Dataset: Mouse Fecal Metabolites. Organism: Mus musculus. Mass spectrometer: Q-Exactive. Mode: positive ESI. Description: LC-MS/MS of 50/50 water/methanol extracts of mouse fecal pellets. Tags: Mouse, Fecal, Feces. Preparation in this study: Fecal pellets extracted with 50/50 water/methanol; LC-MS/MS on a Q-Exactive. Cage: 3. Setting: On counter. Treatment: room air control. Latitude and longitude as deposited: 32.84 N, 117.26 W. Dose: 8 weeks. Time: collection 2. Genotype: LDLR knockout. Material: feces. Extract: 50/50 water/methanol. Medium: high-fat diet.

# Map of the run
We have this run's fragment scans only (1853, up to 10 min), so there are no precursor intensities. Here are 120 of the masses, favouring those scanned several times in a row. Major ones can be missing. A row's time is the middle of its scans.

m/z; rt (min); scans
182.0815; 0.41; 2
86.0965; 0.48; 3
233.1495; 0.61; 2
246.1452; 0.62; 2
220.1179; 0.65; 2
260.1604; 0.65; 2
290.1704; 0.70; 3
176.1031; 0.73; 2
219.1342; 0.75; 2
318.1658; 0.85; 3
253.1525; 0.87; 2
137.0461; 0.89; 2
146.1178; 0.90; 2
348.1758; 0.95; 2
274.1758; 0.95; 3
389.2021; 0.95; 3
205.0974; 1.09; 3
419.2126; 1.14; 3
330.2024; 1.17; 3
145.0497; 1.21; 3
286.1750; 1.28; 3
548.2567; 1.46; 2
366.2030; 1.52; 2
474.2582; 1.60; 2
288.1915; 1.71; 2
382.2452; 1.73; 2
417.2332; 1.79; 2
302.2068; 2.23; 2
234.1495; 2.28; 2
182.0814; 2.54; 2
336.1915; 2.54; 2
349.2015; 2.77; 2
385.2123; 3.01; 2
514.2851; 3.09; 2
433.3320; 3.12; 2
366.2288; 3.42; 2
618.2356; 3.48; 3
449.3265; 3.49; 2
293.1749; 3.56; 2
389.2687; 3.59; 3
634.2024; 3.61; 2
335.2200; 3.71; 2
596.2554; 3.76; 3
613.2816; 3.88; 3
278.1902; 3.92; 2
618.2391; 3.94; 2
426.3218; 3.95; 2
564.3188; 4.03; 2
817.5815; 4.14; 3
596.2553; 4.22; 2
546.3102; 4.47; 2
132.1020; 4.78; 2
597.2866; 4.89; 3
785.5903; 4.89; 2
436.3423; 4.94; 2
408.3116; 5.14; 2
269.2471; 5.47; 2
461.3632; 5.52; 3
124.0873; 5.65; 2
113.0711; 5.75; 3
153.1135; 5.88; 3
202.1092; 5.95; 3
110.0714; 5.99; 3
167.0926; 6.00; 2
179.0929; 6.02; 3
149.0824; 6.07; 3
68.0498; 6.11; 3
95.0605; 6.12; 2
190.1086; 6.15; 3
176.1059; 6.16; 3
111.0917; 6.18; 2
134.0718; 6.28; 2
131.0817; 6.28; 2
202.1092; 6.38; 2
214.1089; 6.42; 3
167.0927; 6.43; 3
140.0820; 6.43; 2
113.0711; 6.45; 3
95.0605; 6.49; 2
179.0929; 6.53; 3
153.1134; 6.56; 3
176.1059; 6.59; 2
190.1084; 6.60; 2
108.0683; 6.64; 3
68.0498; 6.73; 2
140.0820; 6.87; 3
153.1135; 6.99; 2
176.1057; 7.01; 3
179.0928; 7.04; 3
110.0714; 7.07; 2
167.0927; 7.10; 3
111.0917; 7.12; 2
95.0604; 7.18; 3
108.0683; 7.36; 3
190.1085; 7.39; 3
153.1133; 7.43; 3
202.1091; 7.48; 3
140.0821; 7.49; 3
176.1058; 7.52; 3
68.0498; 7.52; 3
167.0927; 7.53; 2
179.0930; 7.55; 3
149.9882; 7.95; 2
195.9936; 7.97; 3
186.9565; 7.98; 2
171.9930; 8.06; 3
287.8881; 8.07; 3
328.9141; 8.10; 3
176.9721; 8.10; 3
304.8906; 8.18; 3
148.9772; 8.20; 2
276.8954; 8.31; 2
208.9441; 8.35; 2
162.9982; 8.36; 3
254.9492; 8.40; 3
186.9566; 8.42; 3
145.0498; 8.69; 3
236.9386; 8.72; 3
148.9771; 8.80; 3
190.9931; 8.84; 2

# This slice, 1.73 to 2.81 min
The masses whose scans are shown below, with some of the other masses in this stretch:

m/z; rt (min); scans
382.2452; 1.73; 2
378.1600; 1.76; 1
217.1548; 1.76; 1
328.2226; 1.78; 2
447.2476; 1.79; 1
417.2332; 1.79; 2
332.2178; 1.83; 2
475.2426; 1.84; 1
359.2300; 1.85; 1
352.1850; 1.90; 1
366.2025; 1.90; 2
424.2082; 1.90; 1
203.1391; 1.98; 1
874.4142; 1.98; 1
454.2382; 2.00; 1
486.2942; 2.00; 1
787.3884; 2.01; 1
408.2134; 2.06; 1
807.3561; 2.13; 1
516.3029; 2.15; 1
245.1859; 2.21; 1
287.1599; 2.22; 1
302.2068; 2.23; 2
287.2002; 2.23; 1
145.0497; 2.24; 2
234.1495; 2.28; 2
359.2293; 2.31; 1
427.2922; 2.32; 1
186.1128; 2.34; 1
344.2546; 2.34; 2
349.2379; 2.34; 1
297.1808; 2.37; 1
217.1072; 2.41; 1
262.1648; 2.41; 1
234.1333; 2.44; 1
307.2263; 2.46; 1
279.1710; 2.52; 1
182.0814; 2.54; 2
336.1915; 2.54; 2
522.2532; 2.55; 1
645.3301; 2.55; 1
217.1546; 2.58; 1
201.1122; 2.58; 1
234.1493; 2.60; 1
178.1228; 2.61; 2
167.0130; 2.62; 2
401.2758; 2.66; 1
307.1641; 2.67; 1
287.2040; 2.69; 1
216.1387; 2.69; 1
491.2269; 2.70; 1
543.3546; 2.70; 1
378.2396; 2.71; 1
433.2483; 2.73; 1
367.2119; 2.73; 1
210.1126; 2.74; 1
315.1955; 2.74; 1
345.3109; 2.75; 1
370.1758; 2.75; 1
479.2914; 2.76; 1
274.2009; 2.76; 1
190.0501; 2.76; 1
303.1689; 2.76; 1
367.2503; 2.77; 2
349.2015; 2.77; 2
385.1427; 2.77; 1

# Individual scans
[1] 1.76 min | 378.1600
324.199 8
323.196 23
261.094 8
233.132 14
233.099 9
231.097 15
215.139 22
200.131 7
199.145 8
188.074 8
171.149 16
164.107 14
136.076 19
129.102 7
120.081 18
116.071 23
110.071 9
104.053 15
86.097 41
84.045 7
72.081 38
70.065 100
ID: Fragments with one fitting formula: 120.081 C8H10N+, 116.071 C5H10NO2+, 86.097 C5H12N+, 84.045 C4H6NO+, 72.081 C4H10N+, 70.065 C4H8N+. Possible markers: 120.081 (phenylalanine immonium), 86.097 (leucine or isoleucine immonium), 70.065 (proline immonium).

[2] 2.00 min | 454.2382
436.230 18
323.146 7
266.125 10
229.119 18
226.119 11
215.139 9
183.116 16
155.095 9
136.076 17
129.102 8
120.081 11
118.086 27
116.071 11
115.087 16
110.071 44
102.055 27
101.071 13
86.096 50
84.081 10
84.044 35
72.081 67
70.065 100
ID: Formula candidates: C18H36N3O10+ 0.31. Mass differences fit H2O to 436.230. Fragments with one fitting formula: 120.081 C8H10N+, 118.086 C5H12NO2+, 116.071 C5H10NO2+, 115.087 C5H11N2O+, 102.055 C4H8NO2+, 101.071 C4H9N2O+, 86.096 C5H12N+, 84.081 C5H10N+, 84.044 C4H6NO+, 72.081 C4H10N+, 70.065 C4H8N+. Possible markers: 86.096 (leucine or isoleucine immonium), 84.044 (glutamate or glutamine fragment), 70.065 (proline immonium).

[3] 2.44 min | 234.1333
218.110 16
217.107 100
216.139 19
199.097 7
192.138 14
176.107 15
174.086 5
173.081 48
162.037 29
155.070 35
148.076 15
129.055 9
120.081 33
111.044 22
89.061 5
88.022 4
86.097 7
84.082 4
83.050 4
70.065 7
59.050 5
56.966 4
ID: Likely formula C10H19NO5 ([M+H]+, ion C10H20NO5+). Estimated probability 0.76.
Assigned peaks: 217.107 C10H17O5+ (NH3 lost) | 199.097 C10H15O4+ (H2O + NH3 lost) | 173.081 C8H13O4+ (C2H7NO lost) | 155.070 C8H11O3+ | 148.076 C9H10NO+ | 129.055 C6H9O3+ | 120.081 C8H10N+ | 111.044 C6H7O2+ | 89.061 C4H9O2+ | 86.097 C5H12N+ | 83.050 C5H7O+ | 70.065 C4H8N+ | 59.050 C3H7O+
Chance of each structure: Lactone G (AA-DEG), O=C1CCCCC(=O)OCCOCCO1 as [M+NH4]+: 15% | Hopantenic acid, CC(C)(CO)C(O)C(=O)NCCCC(=O)O as [M+H]+: 6% | not listed: 79%

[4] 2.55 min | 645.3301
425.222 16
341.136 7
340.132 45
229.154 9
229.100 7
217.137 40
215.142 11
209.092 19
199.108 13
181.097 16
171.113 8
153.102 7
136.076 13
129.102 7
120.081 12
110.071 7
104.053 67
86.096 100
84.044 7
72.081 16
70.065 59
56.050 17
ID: Tentative composition C28H49N6O9S+. Estimated probability 0.59.
Assigned peaks: 229.154 C11H21N2O3+ | 217.137 C10H21N2OS+ | 215.142 C15H19O+ | 209.092 C10H13N2O3+ | 199.108 C9H15N2O3+ | 181.097 C9H13N2O2+ | 171.113 C8H15N2O2+ | 153.102 C8H13N2O+ | 136.076 C8H10NO+ | 129.102 C6H13N2O+ | 120.081 C8H10N+ | 110.071 C5H8N3+ | 104.053 C4H10NS+ | 86.096 C5H12N+ | 84.044 C4H6NO+ | 72.081 C4H10N+ | 70.065 C4H8N+ | 56.050 C3H6N+
Chance of each structure for C28H48N6O9S [M+H]+: CCC(C)C(NC(=O)C(CCSC)NC(=O)C1CCCN1C(=O)C(N)CCC(=O)O)C(=O)NCC(=O)NC(C(=O)O)C(C)C: 18% | not listed: 82%

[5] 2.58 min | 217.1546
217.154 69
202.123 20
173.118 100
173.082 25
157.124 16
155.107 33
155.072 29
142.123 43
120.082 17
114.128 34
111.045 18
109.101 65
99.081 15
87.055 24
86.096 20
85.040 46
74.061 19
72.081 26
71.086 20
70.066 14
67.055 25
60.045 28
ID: Tentative composition C10H21N2O3+. Estimated probability 0.50.
Assigned peaks: 217.154 precursor | 173.118 C9H17O3+ (CH4N2 lost) | 155.107 C9H15O2+ (CH6N2O lost) | 142.123 C8H16NO+ (C2H5NO2 lost) | 114.128 C7H16N+ | 109.101 C8H13+ | 99.081 C6H11O+ | 87.055 C3H7N2O+ | 86.096 C5H12N+ | 85.040 C3H5N2O+ | 74.061 C3H8NO+ | 72.081 C4H10N+ | 71.086 C5H11+ | 70.066 C4H8N+ | 67.055 C5H7+ | 60.045 C2H6NO+

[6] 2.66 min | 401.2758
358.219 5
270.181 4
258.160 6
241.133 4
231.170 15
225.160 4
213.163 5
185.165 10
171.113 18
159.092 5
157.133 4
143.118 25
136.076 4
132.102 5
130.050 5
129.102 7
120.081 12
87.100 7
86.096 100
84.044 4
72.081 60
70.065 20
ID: Likely formula C19H36N4O5 ([M+H]+, ion C19H37N4O5+). Estimated probability 0.97.
Assigned peaks: 270.181 C13H24N3O3+ | 231.170 C11H23N2O3+ | 225.160 C12H21N2O2+ | 213.163 C16H21+ | 185.165 C10H21N2O+ | 171.113 C8H15N2O2+ | 159.092 C10H11N2+ | 157.133 C8H17N2O+ | 143.118 C7H15N2O+ | 136.076 C8H10NO+ | 132.102 C6H14NO2+ | 130.050 C5H8NO3+ | 129.102 C6H13N2O+ | 120.081 C8H10N+ | 86.096 C5H12N+ | 72.081 C4H10N+ | 70.065 C4H8N+

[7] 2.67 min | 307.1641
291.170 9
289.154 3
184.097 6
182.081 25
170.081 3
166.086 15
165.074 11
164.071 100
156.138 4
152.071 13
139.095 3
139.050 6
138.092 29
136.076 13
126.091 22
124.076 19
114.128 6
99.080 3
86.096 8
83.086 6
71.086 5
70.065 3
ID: Ion formula C16H23N2O4+; adduct and structure open. Estimated probability 0.99.
Assigned peaks: 184.097 C9H14NO3+ | 182.081 C9H12NO3+ | 166.086 C9H12NO2+ | 164.071 C9H10NO2+ | 152.071 C8H10NO2+ | 139.050 C6H7N2O2+ | 138.092 C8H12NO+ | 136.076 C8H10NO+ | 126.091 C7H12NO+ | 124.076 C7H10NO+ | 114.128 C7H16N+ | 86.096 C5H12N+ | 83.086 C6H11+ | 71.086 C5H11+

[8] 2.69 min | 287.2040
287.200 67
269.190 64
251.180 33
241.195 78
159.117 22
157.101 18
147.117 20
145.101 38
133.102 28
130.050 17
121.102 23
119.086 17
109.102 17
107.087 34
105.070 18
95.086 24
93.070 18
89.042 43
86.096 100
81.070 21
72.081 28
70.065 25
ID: Fragments with one fitting formula: 95.086 C7H11+, 86.096 C5H12N+, 81.070 C6H9+, 72.081 C4H10N+, 70.065 C4H8N+. Possible markers: 86.096 (leucine or isoleucine immonium), 70.065 (proline immonium).

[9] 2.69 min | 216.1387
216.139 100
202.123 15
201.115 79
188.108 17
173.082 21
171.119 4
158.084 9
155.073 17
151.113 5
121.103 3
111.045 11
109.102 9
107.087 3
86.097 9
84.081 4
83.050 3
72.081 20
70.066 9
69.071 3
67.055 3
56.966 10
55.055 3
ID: Likely formula C14H17NO ([M+H]+, ion C14H18NO+). Estimated probability 0.79.
Assigned peaks: 216.139 precursor | 202.123 C13H16NO+ (CH2 lost) | 201.115 C13H15NO+• | 188.108 C12H14NO+ (C2H4 lost) | 155.073 C11H9N+• | 109.102 C8H13+ | 86.097 C5H12N+ | 84.081 C5H10N+ | 83.050 C5H7O+ | 72.081 C4H10N+ | 70.066 C4H8N+ | 69.071 C5H9+ | 55.055 C4H7+

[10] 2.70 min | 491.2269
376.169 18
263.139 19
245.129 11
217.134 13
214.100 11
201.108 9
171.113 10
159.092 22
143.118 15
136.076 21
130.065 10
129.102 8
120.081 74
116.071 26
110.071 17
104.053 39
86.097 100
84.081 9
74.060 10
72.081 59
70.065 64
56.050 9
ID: Fragments with one fitting formula: 159.092 C10H11N2+, 136.076 C8H10NO+, 130.065 C9H8N+, 120.081 C8H10N+, 116.071 C5H10NO2+, 86.097 C5H12N+, 84.081 C5H10N+, 74.060 C3H8NO+, 72.081 C4H10N+, 70.065 C4H8N+, 56.050 C3H6N+. Possible markers: 159.092 (tryptophan immonium), 136.076 (tyrosine immonium), 120.081 (phenylalanine immonium).

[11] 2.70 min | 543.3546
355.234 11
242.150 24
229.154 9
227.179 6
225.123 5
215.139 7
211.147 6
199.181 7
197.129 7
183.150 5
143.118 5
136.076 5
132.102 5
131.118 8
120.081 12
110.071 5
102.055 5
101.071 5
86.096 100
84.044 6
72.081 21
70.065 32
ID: Fragments with one fitting formula: 131.118 C6H15N2O+, 120.081 C8H10N+, 101.071 C4H9N2O+, 86.096 C5H12N+, 84.044 C4H6NO+, 72.081 C4H10N+, 70.065 C4H8N+. Possible markers: 86.096 (leucine or isoleucine immonium), 70.065 (proline immonium).

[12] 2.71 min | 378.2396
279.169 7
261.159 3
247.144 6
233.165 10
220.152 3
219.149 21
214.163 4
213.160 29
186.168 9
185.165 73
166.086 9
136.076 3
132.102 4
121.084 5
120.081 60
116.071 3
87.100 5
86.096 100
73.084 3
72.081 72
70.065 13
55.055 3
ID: Likely formula C20H31N3O4 ([M+H]+, ion C20H32N3O4+). Estimated probability 0.98. Likely class: Polypeptides.
Assigned peaks: 279.169 C15H23N2O3+ (C5H9NO lost) | 247.144 C14H19N2O2+ | 233.165 C14H21N2O+ | 219.149 C13H19N2O+ | 213.160 C11H21N2O2+ | 185.165 C10H21N2O+ | 166.086 C9H12NO2+ | 120.081 C8H10N+ | 86.096 C5H12N+ | 72.081 C4H10N+ | 70.065 C4H8N+
Chance of each structure for C20H31N3O4 [M+H]+: Val-Leu-Phe, CC(C)CC(NC(=O)C(N)C(C)C)C(=O)NC(Cc1ccccc1)C(=O)O: 19% | Val-Ile-Phe, CCC(C)C(NC(=O)C(N)C(C)C)C(=O)NC(Cc1ccccc1)C(=O)O: 8% | not listed: 73%

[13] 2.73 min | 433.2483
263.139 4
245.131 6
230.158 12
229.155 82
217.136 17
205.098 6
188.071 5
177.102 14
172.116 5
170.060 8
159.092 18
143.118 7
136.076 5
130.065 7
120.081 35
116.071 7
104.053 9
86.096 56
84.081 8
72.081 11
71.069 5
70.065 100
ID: Fragments with one fitting formula: 159.092 C10H11N2+, 130.065 C9H8N+, 120.081 C8H10N+, 116.071 C5H10NO2+, 86.096 C5H12N+, 84.081 C5H10N+, 72.081 C4H10N+, 70.065 C4H8N+. Possible markers: 159.092 (tryptophan immonium), 120.081 (phenylalanine immonium), 86.096 (leucine or isoleucine immonium).

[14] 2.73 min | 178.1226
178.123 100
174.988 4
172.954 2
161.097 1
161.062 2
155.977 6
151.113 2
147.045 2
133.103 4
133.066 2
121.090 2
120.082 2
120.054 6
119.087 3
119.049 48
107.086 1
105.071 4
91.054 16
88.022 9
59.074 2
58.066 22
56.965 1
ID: Likely formula C11H15NO ([M+H]+, ion C11H16NO+). This scan alone may not settle the call. Estimated probability 0.90.
Assigned peaks: 178.123 precursor | 119.087 C9H11+ (C2H5NO lost) | 119.049 C8H7O+ (C3H9N lost) | 91.054 C7H7+ (C4H9NO lost) | 58.066 C3H8N+

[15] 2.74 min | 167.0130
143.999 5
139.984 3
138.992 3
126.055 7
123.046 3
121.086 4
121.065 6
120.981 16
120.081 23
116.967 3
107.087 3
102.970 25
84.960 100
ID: Likely calcium adduct ion: CaC5H7N2O2+. Estimated probability 0.86.

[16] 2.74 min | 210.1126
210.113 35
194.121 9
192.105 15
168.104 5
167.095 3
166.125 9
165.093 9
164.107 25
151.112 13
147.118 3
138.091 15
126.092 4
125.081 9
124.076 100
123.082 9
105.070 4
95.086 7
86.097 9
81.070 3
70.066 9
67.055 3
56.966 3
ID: Likely formula C11H15NO3 ([M+H]+, ion C11H16NO3+). Estimated probability 0.81.
Assigned peaks: 210.113 precursor | 164.107 C10H14NO+ (CH2O2 lost) | 151.112 C10H15O+ (CHNO2 lost) | 138.091 C8H12NO+ (C3H4O2 lost) | 126.092 C7H12NO+ (C4H4O2 lost) | 124.076 C7H10NO+ (C4H6O2 lost) | 105.070 C8H9+ | 95.086 C7H11+ | 86.097 C5H12N+ | 70.066 C4H8N+

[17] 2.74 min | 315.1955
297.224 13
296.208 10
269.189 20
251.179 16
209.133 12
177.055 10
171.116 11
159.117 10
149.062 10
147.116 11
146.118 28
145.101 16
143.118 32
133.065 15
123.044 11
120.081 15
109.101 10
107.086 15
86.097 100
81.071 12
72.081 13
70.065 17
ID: Mass differences fit CH2O2 to 269.189, CH2O2 + H2O to 251.179. Fragments with one fitting formula: 159.117 C12H15+, 147.116 C11H15+, 145.101 C11H13+, 120.081 C8H10N+, 109.101 C8H13+, 107.086 C8H11+, 86.097 C5H12N+, 81.071 C6H9+, 72.081 C4H10N+, 70.065 C4H8N+. Possible markers: 86.097 (leucine or isoleucine immonium), 70.065 (proline immonium).

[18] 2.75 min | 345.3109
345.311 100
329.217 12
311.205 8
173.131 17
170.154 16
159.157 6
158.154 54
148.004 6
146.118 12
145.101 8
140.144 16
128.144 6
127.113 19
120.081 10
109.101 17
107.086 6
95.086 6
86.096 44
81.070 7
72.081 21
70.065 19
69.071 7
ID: Formula candidates: C19H41N2O3+ 0.27. Fragments with one fitting formula: 145.101 C11H13+, 140.144 C9H18N+, 128.144 C8H18N+, 120.081 C8H10N+, 109.101 C8H13+, 107.086 C8H11+, 95.086 C7H11+, 86.096 C5H12N+, 81.070 C6H9+, 72.081 C4H10N+, 70.065 C4H8N+, 69.071 C5H9+. Possible markers: 120.081 (phenylalanine immonium), 86.096 (leucine or isoleucine immonium), 70.065 (proline immonium).

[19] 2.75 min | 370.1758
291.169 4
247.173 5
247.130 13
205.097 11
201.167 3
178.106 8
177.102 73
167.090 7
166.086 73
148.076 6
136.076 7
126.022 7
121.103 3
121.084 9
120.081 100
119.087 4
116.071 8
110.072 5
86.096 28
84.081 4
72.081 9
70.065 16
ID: [M+H]+ of C20H23N3O4; a weak lead is Gly-Phe-Phe, NCC(=O)NC(Cc1ccccc1)C(=O)NC(Cc1ccccc1)C(=O)O or something close to it. Estimated probability 0.66.
Assigned peaks: 247.130 C13H17N3O2+• | 205.097 C11H13N2O2+ | 177.102 C10H13N2O+ | 166.086 C9H12NO2+ | 148.076 C9H10NO+ | 136.076 C8H10NO+ | 120.081 C8H10N+ | 116.071 C5H10NO2+ | 110.072 C5H8N3+ | 86.096 C5H12N+ | 84.081 C5H10N+ | 72.081 C4H10N+ | 70.065 C4H8N+

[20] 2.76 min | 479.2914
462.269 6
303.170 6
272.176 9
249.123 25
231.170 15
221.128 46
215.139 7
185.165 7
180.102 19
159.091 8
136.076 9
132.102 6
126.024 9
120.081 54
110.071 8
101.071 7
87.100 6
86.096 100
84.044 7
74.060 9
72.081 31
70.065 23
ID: Formula candidates: C29H39N2O4+ 0.13. Fragments with one fitting formula: 159.091 C10H11N2+, 136.076 C8H10NO+, 120.081 C8H10N+, 101.071 C4H9N2O+, 86.096 C5H12N+, 84.044 C4H6NO+, 74.060 C3H8NO+, 72.081 C4H10N+, 70.065 C4H8N+. Possible markers: 120.081 (phenylalanine immonium), 86.096 (leucine or isoleucine immonium), 70.065 (proline immonium).

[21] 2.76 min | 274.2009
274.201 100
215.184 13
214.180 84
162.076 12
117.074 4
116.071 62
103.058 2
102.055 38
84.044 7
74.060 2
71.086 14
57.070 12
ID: Level 3: related to the [M+H]+ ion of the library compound, CCCCCCCCNC(CC(=O)O)C(=O)O, with +C2H4 (+28.0313 Da). Ion C14H28NO4+, neutral C14H27NO4. The link is tentative.
Assigned peaks: 274.201 precursor | 214.180 C12H24NO2+ (C2H4O2 lost) | 162.076 C6H12NO4+ | 116.071 C5H10NO2+ | 102.055 C4H8NO2+ | 84.044 C4H6NO+ | 71.086 C5H11+ | 57.070 C4H9+

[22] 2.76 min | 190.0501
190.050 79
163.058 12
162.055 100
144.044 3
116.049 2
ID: Likely Kynurenic acid, O=C(O)c1cc(=O)c2ccccc2[nH]1 (C10H7NO3, [M+H]+). Estimated probability 0.79. Likely class: Quinolines and derivatives.
Assigned peaks: 190.050 precursor | 162.055 C9H8NO2+ (CO lost)
Chance of each structure for C10H7NO3 [M+H]+: Kynurenic acid, O=C(O)c1cc(=O)c2ccccc2[nH]1: 79% | 8-hydroxy-2-quinolinecarboxylic acid, O=C(O)c1ccc2cccc(O)c2n1: 5% | not listed: 16%

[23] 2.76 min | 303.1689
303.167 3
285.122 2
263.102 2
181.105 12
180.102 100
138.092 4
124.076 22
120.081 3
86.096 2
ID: Tentative composition C17H23N2O3+. Estimated probability 0.53.
Assigned peaks: 303.167 precursor | 180.102 C10H14NO2+ | 124.076 C7H10NO+

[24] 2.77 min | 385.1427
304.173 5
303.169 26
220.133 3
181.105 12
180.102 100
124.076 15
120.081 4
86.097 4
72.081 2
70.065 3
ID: Formula candidates: C17H25N2O6S+ 0.31.

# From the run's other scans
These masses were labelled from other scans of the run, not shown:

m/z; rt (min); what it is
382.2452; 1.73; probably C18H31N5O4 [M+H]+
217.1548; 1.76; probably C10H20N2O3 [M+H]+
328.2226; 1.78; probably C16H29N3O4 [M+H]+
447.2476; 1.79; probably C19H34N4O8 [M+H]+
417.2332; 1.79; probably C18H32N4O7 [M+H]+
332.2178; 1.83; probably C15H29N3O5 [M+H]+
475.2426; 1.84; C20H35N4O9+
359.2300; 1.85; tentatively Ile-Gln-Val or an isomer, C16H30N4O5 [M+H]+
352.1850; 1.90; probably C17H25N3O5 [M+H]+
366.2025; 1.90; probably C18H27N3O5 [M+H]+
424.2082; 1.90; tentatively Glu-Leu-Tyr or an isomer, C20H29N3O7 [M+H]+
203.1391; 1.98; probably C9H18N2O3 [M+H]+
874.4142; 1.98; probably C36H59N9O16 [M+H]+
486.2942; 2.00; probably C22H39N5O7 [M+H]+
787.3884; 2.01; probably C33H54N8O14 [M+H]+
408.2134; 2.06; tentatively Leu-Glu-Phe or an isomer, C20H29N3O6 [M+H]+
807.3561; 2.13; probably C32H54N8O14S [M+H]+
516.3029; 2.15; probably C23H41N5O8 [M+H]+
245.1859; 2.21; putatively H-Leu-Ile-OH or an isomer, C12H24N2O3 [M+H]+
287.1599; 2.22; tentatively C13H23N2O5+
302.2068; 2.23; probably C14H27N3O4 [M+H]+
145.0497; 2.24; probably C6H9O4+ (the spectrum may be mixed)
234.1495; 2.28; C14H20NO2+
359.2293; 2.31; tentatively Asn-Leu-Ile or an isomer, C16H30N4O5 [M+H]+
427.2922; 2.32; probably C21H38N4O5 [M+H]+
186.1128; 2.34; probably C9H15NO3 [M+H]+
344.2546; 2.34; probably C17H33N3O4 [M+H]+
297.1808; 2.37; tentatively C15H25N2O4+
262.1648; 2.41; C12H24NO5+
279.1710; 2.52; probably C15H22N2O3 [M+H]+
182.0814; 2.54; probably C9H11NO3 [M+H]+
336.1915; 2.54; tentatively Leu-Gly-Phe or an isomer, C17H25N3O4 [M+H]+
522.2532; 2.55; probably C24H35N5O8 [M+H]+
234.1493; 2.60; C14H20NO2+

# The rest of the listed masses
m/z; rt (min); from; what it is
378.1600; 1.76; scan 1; unlabelled
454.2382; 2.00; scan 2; unlabelled
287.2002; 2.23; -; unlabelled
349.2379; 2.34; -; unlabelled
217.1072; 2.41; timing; probably [M+H-NH3]+ of the molecule that gives 234.1333 (C10H19NO5)
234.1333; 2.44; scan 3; probably C10H19NO5 [M+H]+
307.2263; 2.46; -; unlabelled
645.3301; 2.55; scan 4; tentatively C28H49N6O9S+
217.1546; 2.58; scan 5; tentatively C10H21N2O3+
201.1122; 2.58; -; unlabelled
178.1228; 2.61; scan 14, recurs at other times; probably C11H15NO [M+H]+ (perhaps background, or a peak's tail)
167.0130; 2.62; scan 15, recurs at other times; probably a calcium adduct ion (perhaps background, or a peak's tail)
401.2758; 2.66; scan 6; probably C19H36N4O5 [M+H]+
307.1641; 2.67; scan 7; C16H23N2O4+
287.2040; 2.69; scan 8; unlabelled
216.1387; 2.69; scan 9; probably C14H17NO [M+H]+
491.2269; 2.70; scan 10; unlabelled
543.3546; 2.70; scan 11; unlabelled
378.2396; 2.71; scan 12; probably C20H31N3O4 [M+H]+
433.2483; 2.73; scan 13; unlabelled
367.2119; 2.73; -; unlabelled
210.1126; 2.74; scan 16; probably C11H15NO3 [M+H]+
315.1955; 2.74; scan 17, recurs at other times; unlabelled (perhaps background, or a peak's tail)
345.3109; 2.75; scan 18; unlabelled
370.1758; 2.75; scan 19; tentatively Gly-Phe-Phe or an isomer, C20H23N3O4 [M+H]+
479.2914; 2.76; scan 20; unlabelled
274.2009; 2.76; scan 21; probably C14H27NO4 [M+H]+
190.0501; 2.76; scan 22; likely Kynurenic acid, C10H7NO3 [M+H]+
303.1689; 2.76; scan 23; tentatively C17H23N2O3+
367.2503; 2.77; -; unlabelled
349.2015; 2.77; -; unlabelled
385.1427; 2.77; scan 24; unlabelled

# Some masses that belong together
- At 2.44 min, 2 masses probably come from one molecule, C10H19NO5: 234.1333 [M+H]+ and 217.1072 [M+H-NH3]+.